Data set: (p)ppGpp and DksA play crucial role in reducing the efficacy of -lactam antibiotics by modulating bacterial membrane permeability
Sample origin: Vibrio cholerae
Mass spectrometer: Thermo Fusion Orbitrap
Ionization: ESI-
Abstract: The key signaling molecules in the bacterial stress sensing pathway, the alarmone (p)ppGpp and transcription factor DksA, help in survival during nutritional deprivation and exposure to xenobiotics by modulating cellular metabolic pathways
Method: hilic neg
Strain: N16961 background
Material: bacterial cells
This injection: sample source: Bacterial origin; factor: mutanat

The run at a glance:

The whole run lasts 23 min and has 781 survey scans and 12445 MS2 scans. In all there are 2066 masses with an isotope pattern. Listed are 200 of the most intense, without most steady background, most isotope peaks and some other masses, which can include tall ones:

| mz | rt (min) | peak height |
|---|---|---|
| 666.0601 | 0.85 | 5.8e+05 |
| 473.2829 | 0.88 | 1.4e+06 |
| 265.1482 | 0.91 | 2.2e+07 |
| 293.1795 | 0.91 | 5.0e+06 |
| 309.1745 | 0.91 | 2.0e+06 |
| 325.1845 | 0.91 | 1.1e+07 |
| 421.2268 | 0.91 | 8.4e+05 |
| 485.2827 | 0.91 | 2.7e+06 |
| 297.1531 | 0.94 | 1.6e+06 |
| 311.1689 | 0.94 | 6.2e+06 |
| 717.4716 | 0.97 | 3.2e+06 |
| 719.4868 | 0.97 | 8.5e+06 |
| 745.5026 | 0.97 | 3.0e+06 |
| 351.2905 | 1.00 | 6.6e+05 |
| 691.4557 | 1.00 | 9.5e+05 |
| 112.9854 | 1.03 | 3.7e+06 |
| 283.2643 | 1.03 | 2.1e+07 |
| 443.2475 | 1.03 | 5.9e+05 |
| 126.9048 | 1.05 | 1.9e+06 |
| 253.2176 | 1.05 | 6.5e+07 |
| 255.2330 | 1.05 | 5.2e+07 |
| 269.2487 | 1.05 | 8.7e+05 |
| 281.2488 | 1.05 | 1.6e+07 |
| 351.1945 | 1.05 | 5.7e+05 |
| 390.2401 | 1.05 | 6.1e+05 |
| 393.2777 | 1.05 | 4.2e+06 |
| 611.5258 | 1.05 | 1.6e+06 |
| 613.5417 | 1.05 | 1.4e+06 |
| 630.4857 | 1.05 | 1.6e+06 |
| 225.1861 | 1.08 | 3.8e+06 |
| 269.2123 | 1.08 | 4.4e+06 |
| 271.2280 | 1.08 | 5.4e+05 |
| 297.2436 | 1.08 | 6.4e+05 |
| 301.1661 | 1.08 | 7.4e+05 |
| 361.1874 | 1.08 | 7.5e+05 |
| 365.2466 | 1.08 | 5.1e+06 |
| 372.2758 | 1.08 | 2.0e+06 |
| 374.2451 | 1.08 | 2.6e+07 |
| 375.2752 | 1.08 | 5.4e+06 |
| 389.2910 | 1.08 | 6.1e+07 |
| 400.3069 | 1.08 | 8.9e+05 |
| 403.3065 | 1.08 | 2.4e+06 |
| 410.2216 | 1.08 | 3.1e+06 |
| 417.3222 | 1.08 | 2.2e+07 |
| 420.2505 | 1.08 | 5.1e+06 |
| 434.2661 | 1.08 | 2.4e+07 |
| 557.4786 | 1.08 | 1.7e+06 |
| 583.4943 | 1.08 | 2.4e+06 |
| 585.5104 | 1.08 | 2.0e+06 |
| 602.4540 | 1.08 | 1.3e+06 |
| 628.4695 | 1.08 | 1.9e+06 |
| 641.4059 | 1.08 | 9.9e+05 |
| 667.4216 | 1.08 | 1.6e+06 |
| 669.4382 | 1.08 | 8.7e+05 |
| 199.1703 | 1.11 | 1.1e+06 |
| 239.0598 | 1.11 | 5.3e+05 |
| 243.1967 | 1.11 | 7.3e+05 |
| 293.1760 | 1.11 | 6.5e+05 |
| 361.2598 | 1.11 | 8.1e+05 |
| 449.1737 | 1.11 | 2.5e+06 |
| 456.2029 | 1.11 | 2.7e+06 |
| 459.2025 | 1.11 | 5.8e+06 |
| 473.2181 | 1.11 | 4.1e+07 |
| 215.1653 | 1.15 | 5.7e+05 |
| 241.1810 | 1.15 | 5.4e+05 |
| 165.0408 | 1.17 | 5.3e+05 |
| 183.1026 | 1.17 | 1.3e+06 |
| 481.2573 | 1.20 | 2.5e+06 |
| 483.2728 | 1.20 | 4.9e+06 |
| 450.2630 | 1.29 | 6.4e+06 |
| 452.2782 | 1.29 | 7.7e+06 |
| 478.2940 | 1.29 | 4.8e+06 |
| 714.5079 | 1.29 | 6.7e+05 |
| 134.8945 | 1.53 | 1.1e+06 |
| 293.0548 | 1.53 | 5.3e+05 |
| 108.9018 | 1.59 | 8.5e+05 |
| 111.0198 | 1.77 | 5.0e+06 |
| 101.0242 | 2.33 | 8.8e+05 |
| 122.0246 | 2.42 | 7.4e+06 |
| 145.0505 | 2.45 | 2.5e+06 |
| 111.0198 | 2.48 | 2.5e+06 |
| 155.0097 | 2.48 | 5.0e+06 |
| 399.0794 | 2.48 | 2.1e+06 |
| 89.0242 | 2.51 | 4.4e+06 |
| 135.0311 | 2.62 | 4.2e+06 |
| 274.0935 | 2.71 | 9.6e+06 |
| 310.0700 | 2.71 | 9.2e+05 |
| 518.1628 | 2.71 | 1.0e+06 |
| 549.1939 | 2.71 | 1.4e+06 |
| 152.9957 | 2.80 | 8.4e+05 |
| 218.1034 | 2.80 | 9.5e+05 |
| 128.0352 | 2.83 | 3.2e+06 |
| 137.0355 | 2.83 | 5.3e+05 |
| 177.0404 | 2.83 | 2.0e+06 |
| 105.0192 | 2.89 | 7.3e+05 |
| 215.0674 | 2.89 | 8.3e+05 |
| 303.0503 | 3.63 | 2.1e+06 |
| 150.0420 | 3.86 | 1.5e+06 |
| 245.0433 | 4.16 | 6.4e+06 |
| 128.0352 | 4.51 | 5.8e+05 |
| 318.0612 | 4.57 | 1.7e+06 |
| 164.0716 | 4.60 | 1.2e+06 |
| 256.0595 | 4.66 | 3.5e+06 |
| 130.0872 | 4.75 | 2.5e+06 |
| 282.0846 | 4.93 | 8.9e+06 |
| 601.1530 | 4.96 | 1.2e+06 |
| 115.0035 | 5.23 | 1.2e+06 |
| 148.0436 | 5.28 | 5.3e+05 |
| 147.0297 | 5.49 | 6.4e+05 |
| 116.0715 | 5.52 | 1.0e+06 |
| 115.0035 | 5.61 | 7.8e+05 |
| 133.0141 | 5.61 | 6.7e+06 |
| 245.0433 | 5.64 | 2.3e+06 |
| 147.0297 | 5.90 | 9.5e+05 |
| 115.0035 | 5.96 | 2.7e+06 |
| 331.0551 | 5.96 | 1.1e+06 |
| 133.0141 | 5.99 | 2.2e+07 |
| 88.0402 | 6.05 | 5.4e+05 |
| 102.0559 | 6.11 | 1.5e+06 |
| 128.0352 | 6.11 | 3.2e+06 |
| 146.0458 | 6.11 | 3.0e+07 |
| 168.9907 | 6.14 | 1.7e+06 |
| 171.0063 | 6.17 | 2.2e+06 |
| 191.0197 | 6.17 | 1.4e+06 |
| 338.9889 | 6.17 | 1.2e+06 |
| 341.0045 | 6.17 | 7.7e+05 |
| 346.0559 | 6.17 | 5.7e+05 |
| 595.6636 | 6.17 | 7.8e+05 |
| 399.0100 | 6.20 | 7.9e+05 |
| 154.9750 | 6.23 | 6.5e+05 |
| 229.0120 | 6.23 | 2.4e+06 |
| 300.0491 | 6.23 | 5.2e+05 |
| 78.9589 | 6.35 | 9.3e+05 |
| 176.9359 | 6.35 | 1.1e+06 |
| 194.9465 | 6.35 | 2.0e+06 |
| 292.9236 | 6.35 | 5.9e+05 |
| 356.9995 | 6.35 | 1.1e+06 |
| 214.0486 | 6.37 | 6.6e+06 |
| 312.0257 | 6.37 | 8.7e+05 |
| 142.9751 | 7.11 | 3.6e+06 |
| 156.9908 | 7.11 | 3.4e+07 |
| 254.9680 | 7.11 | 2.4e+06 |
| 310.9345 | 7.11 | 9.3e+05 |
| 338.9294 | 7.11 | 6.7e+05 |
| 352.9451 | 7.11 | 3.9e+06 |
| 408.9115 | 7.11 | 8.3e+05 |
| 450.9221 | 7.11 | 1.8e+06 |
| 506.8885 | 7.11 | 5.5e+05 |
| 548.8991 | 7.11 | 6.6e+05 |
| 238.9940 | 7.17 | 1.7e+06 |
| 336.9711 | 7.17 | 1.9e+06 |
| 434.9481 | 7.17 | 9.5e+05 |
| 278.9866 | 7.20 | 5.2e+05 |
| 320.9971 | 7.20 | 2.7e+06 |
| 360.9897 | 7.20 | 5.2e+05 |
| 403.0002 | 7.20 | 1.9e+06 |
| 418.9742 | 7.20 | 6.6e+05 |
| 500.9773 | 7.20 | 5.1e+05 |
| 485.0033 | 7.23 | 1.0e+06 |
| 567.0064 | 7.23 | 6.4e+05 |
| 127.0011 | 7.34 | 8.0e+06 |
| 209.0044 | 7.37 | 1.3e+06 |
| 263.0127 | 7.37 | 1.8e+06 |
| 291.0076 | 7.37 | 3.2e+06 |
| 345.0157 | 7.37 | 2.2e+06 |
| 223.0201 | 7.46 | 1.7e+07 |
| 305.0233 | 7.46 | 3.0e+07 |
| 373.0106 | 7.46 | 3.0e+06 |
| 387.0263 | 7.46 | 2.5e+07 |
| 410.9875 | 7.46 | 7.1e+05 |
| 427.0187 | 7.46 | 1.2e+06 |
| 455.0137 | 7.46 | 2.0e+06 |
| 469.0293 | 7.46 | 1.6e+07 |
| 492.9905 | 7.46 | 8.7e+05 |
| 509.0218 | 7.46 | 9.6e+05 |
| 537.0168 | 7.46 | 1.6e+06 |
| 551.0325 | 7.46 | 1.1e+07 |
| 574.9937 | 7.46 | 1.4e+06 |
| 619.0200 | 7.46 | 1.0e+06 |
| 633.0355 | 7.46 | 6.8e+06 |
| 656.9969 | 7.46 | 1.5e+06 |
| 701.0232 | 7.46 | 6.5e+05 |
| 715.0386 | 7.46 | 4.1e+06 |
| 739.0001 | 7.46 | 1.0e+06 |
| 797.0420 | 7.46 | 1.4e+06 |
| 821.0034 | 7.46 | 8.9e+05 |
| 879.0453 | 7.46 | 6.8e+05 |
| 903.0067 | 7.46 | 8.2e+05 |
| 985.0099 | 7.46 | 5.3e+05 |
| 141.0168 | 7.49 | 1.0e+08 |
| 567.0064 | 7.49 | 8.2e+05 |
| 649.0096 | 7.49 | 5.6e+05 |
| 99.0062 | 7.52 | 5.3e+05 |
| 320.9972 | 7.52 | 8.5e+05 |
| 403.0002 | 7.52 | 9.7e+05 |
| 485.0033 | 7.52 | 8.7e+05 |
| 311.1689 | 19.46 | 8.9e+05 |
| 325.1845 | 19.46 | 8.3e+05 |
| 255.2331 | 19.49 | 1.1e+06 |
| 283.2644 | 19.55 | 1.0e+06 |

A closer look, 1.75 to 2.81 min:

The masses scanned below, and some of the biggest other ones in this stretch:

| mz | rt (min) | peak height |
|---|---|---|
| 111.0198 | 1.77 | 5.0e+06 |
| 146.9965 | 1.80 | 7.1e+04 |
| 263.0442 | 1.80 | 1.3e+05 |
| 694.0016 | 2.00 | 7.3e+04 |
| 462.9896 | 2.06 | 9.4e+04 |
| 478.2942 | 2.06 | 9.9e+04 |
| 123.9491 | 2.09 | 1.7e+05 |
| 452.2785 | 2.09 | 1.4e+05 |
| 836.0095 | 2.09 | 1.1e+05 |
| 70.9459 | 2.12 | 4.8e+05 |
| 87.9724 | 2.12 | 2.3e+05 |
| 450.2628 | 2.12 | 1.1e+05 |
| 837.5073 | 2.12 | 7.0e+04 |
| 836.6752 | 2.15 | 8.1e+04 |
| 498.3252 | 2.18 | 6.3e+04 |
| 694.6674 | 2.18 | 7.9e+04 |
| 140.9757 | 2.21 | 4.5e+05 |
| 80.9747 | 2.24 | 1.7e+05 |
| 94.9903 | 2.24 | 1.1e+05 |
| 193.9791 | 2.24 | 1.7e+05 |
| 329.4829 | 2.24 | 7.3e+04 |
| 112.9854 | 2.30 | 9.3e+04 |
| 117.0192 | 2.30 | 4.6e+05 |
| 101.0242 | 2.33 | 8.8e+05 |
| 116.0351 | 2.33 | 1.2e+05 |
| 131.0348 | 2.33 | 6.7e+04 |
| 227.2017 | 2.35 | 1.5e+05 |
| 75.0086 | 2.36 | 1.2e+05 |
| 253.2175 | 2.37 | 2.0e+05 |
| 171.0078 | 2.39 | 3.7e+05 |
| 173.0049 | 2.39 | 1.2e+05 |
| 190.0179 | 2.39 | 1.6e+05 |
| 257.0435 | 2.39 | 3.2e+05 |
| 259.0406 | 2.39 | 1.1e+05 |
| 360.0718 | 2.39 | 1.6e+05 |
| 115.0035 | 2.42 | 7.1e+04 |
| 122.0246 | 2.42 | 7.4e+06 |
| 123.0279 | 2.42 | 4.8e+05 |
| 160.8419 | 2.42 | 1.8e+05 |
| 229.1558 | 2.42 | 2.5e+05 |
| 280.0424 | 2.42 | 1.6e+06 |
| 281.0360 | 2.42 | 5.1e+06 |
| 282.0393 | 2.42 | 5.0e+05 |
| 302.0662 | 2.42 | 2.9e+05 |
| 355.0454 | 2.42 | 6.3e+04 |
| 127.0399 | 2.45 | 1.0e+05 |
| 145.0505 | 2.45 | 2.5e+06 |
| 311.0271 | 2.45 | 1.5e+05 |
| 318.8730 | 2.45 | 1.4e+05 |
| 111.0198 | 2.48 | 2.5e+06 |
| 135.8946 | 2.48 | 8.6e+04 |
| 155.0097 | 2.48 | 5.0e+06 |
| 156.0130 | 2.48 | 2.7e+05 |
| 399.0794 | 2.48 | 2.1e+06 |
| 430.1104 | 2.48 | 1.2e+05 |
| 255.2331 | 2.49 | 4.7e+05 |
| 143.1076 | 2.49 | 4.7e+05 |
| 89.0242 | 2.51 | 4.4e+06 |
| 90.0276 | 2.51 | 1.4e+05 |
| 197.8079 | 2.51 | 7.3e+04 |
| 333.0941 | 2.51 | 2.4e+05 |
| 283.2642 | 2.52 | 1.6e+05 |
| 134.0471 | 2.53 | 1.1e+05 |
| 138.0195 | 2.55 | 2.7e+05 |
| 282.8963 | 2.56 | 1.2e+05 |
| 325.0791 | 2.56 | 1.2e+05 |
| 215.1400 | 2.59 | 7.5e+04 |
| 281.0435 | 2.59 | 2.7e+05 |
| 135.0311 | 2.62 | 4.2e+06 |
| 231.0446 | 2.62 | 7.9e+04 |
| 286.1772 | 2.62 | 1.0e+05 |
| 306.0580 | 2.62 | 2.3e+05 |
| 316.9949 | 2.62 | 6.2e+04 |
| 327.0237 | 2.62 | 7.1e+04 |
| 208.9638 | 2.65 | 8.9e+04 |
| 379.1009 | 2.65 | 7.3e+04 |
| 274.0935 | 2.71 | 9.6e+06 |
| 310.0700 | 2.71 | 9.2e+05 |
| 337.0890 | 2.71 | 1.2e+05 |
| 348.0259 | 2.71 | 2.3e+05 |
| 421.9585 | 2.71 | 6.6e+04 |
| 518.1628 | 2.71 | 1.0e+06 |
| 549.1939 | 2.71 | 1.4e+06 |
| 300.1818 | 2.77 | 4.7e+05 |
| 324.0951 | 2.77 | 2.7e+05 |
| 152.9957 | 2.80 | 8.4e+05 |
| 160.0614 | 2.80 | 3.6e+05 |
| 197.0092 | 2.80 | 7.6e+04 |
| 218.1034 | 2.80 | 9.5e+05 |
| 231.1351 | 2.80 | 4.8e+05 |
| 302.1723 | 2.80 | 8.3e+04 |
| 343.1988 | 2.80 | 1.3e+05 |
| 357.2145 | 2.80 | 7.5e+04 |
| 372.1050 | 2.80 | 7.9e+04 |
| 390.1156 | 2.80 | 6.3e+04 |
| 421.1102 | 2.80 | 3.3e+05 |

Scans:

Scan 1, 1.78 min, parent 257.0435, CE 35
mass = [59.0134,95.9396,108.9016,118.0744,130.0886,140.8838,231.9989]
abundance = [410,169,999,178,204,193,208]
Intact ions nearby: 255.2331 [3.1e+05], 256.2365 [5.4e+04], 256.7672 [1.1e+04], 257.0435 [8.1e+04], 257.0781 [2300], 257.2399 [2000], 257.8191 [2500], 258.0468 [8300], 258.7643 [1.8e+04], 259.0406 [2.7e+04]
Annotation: Reads as inorganic or metal-containing ion. This scan alone may not settle the call. (p = 0.78)

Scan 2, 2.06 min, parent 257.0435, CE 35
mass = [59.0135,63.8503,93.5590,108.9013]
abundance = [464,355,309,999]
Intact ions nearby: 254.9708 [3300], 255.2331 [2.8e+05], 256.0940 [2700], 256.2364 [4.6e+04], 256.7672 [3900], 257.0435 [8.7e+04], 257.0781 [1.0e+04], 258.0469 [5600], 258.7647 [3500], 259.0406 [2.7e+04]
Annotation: Reads as inorganic or metal-containing ion. This scan alone may not settle the call. (p = 0.78)

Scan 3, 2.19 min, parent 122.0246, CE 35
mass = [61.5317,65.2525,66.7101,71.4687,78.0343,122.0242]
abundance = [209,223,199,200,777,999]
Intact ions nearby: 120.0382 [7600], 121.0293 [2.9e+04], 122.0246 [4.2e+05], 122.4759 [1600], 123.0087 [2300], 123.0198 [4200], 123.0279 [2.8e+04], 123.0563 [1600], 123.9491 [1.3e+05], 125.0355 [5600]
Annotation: Ion formula C6H4NO2-; adduct and structure open. This scan alone may not settle the call.

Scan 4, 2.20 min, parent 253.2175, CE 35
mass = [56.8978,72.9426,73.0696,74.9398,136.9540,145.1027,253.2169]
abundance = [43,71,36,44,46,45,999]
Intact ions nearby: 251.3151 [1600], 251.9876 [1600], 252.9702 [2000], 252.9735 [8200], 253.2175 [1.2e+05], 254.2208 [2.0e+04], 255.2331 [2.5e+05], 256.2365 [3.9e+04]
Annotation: Best ion formula, uncertain: C16H29O2-.

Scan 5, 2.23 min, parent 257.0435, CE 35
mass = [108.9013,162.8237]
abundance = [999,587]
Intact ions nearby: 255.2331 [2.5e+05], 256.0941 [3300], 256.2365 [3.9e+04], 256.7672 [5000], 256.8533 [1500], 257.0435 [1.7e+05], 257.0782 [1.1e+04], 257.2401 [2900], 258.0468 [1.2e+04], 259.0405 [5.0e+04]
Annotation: Reads as inorganic or metal-containing ion. This scan alone may not settle the call. (p = 0.78)

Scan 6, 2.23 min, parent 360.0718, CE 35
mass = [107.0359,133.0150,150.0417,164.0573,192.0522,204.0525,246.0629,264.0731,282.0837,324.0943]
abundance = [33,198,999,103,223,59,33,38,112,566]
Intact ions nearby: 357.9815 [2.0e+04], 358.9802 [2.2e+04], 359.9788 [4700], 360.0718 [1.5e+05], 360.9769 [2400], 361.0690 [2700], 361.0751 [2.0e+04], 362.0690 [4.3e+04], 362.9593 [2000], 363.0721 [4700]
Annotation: Likely formula C12H15N5O6 ([M+Cl]-, ion C12H15ClN5O6-). (p = 0.98). Likely class: Purine nucleosides.
Peak formulas, by exact mass:
  m/z 150.0417 C5H4N5O-
  m/z 164.0573 C6H6N5O-
  m/z 192.0522 C7H6N5O2-
  m/z 204.0525 C8H6N5O2-
  m/z 282.0837 C10H12N5O5- (C2H3ClO lost)
  m/z 324.0943 C12H14N5O6- (HCl lost)
Structure candidates for C12H15N5O6 [M+Cl]-, most likely first:
  CC(=O)OCC1OC(n2cnc3c(=O)[nH]c(N)nc32)C(O)C1O (18%)
  CC(=O)Nc1nc2c(ncn2C2OC(CO)C(O)C2O)c(=O)[nH]1 (6%)
  other (76%)

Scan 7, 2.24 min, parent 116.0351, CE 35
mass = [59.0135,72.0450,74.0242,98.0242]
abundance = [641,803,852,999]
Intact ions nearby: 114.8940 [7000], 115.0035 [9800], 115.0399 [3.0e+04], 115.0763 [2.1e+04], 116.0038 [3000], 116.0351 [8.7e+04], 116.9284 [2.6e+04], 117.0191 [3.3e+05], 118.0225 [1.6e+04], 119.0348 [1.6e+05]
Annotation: Likely formula C4H7NO3 ([M-H]-, ion C4H6NO3-). (p = 0.99).
Peak formulas, by exact mass:
  m/z 59.0135 C2H3O2- (C2H3NO lost)
  m/z 72.0450 C3H6NO- (CO2 lost)
  m/z 74.0242 C2H4NO2- (C2H2O lost)
  m/z 98.0242 C4H4NO2- (H2O lost)

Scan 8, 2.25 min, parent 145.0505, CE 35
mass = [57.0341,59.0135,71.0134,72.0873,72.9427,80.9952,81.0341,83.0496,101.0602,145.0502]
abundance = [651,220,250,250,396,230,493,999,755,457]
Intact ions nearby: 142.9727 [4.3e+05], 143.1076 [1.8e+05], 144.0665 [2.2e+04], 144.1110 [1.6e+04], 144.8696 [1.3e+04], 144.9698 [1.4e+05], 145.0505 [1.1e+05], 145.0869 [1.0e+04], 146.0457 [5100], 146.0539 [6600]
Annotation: Ion formula C6H9O4-; adduct and structure open. (p = 0.99).
Peak formulas, by exact mass:
  m/z 57.0341 C3H5O- (C3H4O3 lost)
  m/z 59.0135 C2H3O2- (C4H6O2 lost)
  m/z 71.0134 C3H3O2- (C3H6O2 lost)
  m/z 81.0341 C5H5O- (CH2O2 + H2O lost)
  m/z 83.0496 C5H7O- (CH2O3 lost)
  m/z 101.0602 C5H9O2- (CO2 lost)
  m/z 145.0502 precursor

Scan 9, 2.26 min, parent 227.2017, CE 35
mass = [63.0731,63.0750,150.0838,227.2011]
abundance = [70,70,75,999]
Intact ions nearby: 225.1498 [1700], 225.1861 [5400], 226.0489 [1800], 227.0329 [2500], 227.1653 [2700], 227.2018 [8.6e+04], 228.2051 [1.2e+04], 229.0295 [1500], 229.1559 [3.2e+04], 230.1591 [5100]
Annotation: Best ion formula, uncertain: C14H27O2-.

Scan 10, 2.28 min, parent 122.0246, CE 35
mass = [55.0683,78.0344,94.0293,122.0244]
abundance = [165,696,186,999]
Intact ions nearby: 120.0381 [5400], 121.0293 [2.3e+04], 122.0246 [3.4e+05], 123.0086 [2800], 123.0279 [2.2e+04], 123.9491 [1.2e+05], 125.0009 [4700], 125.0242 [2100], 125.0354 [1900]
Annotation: Likely formula C6H5NO2 ([M-H]-, ion C6H4NO2-). (p = 0.92).
Peak formulas, by exact mass:
  m/z 78.0344 C5H4N- (CO2 lost)
  m/z 94.0293 C5H4NO- (CO lost)
  m/z 122.0244 precursor
Structure candidates for C6H5NO2 [M-H]-, most likely first:
  nicotinic acid, O=C(O)c1cccnc1 (26%)
  Isonicotinic acid, O=C(O)c1ccncc1 (5%)
  other (69%)

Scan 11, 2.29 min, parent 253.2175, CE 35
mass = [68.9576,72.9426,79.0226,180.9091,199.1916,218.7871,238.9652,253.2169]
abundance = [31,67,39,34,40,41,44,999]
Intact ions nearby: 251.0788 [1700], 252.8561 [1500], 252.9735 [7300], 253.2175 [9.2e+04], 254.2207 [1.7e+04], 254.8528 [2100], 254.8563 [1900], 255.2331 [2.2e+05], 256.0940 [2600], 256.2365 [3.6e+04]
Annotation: Best ion formula, uncertain: C16H29O2-.

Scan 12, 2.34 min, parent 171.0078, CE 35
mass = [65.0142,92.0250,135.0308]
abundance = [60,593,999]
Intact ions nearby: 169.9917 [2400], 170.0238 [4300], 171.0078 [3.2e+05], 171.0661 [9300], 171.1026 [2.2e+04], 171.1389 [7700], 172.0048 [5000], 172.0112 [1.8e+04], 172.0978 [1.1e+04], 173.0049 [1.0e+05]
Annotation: Ion formula C5H4ClN4O-; adduct and structure open. (p = 1.00).
Peak formulas, by exact mass:
  m/z 65.0142 C3HN2-
  m/z 92.0250 C4H2N3- (CH2ClNO lost)
  m/z 135.0308 C5H3N4O- (HCl lost)

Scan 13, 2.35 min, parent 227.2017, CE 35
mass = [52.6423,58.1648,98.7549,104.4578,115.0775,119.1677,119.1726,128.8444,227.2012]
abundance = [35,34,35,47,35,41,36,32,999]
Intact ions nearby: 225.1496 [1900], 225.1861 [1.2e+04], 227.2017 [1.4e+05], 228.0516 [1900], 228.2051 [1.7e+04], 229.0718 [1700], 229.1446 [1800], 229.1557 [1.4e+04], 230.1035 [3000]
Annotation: Ion formula C14H27O2-; adduct and structure open. This scan alone may not settle the call.

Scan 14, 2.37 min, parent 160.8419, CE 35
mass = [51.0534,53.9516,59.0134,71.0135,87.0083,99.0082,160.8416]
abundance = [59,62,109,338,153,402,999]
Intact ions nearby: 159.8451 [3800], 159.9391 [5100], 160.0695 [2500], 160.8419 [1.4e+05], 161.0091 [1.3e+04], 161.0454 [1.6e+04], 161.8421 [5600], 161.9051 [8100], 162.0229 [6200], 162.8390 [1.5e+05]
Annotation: Unassigned.

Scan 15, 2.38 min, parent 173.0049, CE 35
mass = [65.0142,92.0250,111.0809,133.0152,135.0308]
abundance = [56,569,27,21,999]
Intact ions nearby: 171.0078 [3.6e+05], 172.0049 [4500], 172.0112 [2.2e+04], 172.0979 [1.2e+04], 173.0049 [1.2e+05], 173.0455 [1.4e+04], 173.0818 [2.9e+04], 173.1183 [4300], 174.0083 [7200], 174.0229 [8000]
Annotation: Likely formula C5H5ClN4O ([M-H]-, ion C5H4ClN4O-). The selected precursor is its M+2 isotope peak. (p = 0.81)

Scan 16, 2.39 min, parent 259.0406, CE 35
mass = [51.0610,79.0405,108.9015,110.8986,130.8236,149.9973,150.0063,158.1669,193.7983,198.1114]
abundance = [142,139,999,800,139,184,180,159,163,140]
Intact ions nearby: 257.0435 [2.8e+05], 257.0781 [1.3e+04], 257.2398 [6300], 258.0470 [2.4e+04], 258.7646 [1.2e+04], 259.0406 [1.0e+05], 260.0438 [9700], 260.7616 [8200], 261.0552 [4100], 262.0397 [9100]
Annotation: Reads as inorganic or metal-containing ion. (p = 0.80)

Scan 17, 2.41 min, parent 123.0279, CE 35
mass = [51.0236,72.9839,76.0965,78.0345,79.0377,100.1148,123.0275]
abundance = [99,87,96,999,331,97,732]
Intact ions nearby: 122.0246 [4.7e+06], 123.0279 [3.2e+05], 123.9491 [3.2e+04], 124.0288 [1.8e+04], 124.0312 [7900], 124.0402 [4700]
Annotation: Likely formula C6H5NO2 ([M-H]-, ion C6H4NO2-). The selected precursor is its M+1 isotope peak. (p = 0.89)

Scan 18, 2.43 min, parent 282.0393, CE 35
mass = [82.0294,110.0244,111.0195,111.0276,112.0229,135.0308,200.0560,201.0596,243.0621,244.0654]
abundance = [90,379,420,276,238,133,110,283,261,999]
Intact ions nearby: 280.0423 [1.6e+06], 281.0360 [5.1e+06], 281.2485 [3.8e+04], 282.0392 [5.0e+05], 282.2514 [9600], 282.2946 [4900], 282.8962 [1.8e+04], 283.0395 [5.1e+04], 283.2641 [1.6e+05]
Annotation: Unassigned.

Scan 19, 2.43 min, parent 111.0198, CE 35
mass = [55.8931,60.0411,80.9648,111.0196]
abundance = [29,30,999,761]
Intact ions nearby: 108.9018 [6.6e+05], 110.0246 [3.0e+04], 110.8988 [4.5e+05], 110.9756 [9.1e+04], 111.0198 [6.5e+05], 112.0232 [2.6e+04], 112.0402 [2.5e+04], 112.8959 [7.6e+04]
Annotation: Ion formula C4H3N2O2-; adduct and structure open. May be an in-source fragment. Some main peaks are unassigned, so the spectrum may be mixed.

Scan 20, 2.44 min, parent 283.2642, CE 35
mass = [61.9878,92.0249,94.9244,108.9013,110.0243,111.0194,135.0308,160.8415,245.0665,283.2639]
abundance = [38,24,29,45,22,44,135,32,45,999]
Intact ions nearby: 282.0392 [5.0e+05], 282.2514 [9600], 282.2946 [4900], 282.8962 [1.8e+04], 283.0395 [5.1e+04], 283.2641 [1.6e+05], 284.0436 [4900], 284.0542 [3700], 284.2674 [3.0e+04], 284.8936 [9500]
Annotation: Ion formula C18H35O2-; adduct and structure open.

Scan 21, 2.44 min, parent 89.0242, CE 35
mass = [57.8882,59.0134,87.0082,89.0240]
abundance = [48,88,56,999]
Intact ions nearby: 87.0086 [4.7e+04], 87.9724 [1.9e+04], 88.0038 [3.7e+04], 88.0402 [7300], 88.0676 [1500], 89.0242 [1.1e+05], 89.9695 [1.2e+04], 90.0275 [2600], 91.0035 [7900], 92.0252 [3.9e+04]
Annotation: Ion formula C3H5O3-; adduct and structure open. This scan alone may not settle the call.

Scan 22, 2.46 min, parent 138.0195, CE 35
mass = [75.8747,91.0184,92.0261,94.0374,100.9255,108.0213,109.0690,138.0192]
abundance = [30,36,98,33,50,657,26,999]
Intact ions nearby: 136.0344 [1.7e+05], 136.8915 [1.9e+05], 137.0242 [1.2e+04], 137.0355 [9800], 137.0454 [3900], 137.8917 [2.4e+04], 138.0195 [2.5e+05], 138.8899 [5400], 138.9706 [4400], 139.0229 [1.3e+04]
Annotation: Likely formula C6H5NO3 ([M-H]-, ion C6H4NO3-).

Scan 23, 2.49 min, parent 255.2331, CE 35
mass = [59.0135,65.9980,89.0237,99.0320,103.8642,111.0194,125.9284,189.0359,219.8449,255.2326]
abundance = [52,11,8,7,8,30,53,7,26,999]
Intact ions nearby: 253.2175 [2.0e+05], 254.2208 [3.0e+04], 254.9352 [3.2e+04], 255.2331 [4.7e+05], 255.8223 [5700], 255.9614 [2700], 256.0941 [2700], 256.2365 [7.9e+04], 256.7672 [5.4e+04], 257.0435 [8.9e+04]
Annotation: Likely formula C16H32O2 ([M-H]-, ion C16H31O2-).

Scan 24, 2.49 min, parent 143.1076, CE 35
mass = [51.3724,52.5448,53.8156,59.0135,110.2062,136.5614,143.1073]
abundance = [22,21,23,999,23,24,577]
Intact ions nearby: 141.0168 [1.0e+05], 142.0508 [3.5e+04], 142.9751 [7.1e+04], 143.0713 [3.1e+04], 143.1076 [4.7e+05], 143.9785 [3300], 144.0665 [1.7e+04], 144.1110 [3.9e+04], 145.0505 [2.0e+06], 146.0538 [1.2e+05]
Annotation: Likely formula C8H16O2 ([M-H]-, ion C8H15O2-). This scan alone may not settle the call. (p = 0.71).
Peak formulas, by exact mass:
  m/z 59.0135 C2H3O2- (C6H12 lost)
  m/z 143.1073 precursor
Structure candidates for C8H16O2 [M-H]-, most likely first:
  Hexyl acetate, CCCCCCOC(C)=O (22%)
  other (78%)

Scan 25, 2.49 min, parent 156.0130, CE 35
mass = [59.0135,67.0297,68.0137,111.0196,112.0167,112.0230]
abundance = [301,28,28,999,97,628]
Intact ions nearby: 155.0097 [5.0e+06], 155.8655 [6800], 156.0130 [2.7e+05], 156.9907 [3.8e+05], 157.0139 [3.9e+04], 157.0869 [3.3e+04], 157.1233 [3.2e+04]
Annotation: Likely formula C5H4N2O4 ([M-H]-, ion C5H3N2O4-). The selected precursor is its M+1 isotope peak. (p = 0.92)

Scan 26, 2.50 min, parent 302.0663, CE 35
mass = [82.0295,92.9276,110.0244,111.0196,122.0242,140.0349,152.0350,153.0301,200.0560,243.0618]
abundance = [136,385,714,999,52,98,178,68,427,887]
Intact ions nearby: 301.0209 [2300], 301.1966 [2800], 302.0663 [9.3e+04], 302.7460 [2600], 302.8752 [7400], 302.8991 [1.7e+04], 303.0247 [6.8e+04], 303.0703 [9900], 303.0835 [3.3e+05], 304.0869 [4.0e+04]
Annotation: Reads as inorganic or metal-containing ion. This scan alone may not settle the call. (p = 0.78)

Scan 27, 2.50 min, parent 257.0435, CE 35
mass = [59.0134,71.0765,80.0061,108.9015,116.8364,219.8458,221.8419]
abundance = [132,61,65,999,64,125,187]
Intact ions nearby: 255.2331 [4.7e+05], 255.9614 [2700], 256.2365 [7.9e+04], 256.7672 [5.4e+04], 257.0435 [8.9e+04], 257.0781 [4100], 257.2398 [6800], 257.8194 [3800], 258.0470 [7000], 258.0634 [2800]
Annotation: Reads as inorganic or metal-containing ion. (p = 0.80)

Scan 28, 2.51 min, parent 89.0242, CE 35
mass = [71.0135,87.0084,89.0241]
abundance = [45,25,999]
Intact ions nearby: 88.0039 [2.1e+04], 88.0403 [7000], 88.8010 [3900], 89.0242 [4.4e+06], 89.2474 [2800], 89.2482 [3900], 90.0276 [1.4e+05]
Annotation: Likely formula C3H6O3 ([M-H]-, ion C3H5O3-). This scan alone may not settle the call. (p = 0.76).
Peak formulas, by exact mass:
  m/z 71.0135 C3H3O2- (H2O lost)
  m/z 89.0241 precursor
Structure candidates for C3H6O3 [M-H]-, most likely first:
  Dihydroxyacetone, O=C(CO)CO (29%)
  Lactic acid, CC(O)C(=O)O (5%)
  1,1-dihydroxypropan-2-one, CC(=O)C(O)O (3%)
  other (63%)

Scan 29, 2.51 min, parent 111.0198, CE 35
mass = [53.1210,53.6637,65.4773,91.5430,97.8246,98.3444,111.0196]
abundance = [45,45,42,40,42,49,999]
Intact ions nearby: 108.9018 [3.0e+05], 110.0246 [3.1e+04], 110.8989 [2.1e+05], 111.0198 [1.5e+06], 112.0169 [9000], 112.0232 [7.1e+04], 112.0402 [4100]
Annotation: Ion formula C4H3N2O2-; adduct and structure open. May be an in-source fragment.

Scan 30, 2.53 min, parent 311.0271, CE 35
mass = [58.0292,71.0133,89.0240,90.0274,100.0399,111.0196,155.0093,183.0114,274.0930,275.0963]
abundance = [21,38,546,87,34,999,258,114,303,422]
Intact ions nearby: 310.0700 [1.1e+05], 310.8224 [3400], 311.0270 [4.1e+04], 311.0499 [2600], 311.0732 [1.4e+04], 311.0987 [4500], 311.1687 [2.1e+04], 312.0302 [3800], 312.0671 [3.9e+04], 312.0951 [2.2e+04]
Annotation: Ion formula C10H7N4O8-; adduct and structure open. The spectrum may be mixed.

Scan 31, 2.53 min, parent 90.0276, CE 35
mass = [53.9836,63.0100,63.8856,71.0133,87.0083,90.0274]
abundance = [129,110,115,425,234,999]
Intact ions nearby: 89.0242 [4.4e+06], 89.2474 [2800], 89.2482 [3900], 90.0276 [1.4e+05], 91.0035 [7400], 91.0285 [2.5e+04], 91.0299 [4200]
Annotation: Best ion formula, uncertain: C3H5O3-. The selected precursor is its M+1 isotope peak.

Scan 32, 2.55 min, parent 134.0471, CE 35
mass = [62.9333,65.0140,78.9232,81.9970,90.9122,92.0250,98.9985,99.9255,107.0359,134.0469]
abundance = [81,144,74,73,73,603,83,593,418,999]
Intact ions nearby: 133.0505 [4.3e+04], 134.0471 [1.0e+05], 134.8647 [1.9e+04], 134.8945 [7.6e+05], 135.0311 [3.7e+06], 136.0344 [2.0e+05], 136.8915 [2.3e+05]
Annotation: Tentatively Adenine, Nc1nc[nH]c2ncnc1-2 (C5H5N5, [M-H]-). This scan alone may not settle the call. (p = 0.52).
Peak formulas, by exact mass:
  m/z 65.0140 C3HN2- (C2H3N3 lost)
  m/z 92.0250 C4H2N3- (CH2N2 lost)
  m/z 107.0359 C4H3N4- (HCN lost)
  m/z 134.0469 precursor
Structure candidates for C5H5N5 [M-H]-, most likely first:
  Adenine, Nc1nc[nH]c2ncnc1-2 (52%)
  1H-Pyrazolo[3,4-d]pyrimidin-4-amine, Nc1ncnc2[nH]ncc12 (7%)
  other (41%)

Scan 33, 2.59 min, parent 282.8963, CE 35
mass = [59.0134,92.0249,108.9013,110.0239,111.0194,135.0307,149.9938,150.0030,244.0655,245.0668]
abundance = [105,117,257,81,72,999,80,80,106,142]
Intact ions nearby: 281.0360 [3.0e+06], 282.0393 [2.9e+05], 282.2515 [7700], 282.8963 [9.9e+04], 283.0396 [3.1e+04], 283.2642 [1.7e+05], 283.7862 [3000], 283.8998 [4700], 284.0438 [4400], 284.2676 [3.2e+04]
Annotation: No annotation. The spectrum may be mixed.

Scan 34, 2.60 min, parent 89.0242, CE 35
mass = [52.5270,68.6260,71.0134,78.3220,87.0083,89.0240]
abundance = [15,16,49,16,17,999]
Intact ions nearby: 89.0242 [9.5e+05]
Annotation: [M-H]- of C3H6O3, probably Lactic acid, CC(O)C(=O)O.

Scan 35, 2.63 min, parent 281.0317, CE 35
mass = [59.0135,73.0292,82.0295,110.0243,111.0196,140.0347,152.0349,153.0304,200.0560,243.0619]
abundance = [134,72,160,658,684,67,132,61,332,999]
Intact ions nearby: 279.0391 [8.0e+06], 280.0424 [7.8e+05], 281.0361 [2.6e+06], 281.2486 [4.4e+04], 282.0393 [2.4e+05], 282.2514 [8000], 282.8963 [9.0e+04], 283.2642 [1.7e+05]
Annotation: No confident match or formula.

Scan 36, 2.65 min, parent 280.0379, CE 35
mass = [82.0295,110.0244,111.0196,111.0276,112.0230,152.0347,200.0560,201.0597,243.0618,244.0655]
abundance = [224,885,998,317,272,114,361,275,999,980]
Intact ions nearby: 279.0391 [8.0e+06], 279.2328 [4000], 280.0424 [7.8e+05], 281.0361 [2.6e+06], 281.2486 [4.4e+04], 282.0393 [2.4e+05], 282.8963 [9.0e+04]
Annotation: Not annotated. The spectrum may be mixed.

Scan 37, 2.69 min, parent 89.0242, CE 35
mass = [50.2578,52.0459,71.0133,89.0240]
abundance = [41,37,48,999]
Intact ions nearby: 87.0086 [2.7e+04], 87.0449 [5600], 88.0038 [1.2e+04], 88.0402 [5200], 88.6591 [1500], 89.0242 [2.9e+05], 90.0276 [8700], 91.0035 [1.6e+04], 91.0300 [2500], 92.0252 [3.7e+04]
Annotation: Ion formula C3H5O3-; adduct and structure open. This scan alone may not settle the call.

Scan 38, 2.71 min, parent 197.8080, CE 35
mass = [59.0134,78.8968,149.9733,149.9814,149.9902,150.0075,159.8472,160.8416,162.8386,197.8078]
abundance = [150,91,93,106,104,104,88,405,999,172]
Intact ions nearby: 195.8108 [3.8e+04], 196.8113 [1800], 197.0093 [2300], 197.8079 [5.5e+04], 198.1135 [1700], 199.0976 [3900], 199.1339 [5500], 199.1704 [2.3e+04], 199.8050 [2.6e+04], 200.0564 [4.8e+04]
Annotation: Reads as inorganic or metal-containing ion. (p = 0.80)

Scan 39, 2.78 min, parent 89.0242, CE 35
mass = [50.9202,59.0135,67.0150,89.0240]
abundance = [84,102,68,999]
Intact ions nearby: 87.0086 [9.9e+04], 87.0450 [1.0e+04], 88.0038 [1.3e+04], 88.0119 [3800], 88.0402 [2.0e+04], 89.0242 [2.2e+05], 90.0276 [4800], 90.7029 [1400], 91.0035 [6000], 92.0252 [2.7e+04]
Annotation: Best ion formula, uncertain: C3H5O3-. This scan alone may not settle the call.

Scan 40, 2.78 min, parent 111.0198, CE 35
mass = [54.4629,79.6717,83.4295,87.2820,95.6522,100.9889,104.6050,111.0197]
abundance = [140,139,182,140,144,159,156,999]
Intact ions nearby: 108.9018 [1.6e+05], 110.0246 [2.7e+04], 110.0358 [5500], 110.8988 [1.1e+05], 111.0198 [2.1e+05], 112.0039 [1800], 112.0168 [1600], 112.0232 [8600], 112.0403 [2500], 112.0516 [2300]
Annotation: Ion formula C4H3N2O2-; adduct and structure open. This scan alone may not settle the call. Some main peaks are unassigned, so the spectrum may be mixed.

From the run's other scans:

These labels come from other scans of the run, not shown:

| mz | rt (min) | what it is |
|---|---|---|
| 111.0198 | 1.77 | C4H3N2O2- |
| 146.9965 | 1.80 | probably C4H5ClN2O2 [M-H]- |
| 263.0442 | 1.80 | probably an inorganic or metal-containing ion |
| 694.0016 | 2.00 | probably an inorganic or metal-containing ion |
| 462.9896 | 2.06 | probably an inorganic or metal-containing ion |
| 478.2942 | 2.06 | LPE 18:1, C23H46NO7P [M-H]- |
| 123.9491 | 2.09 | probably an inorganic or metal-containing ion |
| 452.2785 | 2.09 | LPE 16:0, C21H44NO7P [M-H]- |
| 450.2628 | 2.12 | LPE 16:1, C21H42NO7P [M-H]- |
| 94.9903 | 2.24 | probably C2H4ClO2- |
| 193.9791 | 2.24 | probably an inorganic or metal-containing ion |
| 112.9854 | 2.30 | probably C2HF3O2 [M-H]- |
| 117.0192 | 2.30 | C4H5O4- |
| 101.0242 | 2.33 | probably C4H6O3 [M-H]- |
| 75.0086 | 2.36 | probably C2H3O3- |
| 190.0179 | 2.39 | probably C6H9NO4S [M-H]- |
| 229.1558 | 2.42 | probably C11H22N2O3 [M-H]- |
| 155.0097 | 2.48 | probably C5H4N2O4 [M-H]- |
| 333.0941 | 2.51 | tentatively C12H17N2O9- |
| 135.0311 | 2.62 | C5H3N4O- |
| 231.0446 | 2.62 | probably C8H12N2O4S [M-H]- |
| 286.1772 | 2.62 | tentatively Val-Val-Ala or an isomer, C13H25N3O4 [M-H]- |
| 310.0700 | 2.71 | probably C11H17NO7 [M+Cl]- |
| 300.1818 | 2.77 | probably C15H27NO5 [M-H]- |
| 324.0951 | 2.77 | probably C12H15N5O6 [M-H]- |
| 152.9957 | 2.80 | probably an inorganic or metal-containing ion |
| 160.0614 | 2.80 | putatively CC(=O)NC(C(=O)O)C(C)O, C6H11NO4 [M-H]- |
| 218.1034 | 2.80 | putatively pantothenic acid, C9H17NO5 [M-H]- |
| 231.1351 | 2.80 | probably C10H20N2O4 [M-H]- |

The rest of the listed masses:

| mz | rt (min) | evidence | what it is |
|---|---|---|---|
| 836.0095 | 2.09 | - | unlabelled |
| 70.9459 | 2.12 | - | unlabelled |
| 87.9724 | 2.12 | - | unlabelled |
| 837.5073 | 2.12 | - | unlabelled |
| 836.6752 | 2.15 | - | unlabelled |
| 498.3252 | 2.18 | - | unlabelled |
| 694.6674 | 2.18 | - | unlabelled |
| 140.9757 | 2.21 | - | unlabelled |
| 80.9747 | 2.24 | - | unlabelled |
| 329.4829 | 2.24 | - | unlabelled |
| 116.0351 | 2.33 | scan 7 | probably C4H7NO3 [M-H]- |
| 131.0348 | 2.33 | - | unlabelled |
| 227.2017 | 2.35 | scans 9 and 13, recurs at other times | tentatively C14H27O2- (perhaps background, or a peak's tail) |
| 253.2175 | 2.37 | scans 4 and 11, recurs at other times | tentatively C16H29O2- (perhaps background, or a peak's tail) |
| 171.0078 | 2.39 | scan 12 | C5H4ClN4O- |
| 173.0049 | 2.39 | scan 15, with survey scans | probably an isotope peak of 171.0078 |
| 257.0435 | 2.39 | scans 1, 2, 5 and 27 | probably an inorganic or metal-containing ion |
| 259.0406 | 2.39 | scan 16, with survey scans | probably an isotope peak of 257.0435 |
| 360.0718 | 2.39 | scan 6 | probably C12H15N5O6 [M+Cl]- |
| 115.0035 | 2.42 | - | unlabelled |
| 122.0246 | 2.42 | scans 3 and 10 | probably C6H5NO2 [M-H]- |
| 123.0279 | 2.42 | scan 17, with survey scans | probably an isotope peak of 122.0246 |
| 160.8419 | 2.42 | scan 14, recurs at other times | unlabelled (perhaps background, or a peak's tail) |
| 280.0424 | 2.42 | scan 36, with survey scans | probably an isotope peak of 279.0392 |
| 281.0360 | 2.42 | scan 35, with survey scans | probably an isotope peak of 279.0392 |
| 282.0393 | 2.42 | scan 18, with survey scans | probably an isotope peak of 279.0392 |
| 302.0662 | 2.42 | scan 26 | probably an inorganic or metal-containing ion |
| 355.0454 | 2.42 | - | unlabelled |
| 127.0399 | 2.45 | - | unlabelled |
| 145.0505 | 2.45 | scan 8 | C6H9O4- |
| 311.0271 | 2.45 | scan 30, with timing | probably [2M-H]- of the molecule that gives 155.0097 (C5H4N2O4) |
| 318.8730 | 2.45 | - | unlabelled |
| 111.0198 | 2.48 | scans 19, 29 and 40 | probably C4H3N2O2- (the spectrum may be mixed) |
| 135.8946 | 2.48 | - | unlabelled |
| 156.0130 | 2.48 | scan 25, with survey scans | probably an isotope peak of 155.0097 |
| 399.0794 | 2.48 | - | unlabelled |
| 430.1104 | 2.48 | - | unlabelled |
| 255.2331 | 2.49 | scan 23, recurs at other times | probably C16H32O2 [M-H]- (perhaps background, or a peak's tail) |
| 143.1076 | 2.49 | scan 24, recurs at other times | probably C8H16O2 [M-H]- (perhaps background, or a peak's tail) |
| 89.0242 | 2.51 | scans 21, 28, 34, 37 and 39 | likely Lactic acid, C3H6O3 [M-H]- |
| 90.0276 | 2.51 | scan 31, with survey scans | probably an isotope peak of 89.0242 |
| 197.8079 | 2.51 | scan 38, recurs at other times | probably an inorganic or metal-containing ion (perhaps background, or a peak's tail) |
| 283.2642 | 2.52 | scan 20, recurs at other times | probably C18H35O2- (perhaps background, or a peak's tail) |
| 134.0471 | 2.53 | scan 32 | tentatively Adenine, C5H5N5 [M-H]- |
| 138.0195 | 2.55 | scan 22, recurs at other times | probably C6H5NO3 [M-H]- (perhaps background, or a peak's tail) |
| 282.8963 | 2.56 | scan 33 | unlabelled |
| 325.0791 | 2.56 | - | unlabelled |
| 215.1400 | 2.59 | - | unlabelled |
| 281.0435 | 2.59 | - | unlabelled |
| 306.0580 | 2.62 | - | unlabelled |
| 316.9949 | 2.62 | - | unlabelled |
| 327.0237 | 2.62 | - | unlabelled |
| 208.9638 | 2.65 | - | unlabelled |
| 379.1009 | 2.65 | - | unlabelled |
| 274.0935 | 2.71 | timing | probably [M-H]- of the molecule that gives 310.0700 (C11H17NO7) |
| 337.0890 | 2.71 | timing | probably [M+NO3]- of the molecule that gives 310.0700 (C11H17NO7) |
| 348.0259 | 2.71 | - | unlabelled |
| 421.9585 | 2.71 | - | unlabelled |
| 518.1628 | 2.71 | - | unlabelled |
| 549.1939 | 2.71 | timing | probably [2M-H]- of the molecule that gives 310.0700 (C11H17NO7) |
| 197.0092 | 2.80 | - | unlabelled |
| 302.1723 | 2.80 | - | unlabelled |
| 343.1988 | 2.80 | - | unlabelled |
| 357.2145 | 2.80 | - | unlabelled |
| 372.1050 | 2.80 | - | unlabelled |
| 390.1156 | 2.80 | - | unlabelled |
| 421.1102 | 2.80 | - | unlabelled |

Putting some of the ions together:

- At 2.48 min, 2 masses probably come from one molecule, C5H4N2O4: 155.0097 [M-H]- and 311.0271 [2M-H]-.
- At 2.71 min, 4 masses probably come from one molecule, C11H17NO7: 310.0700 [M+Cl]-, 274.0935 [M-H]-, 337.0890 [M+NO3]- and 549.1939 [2M-H]-.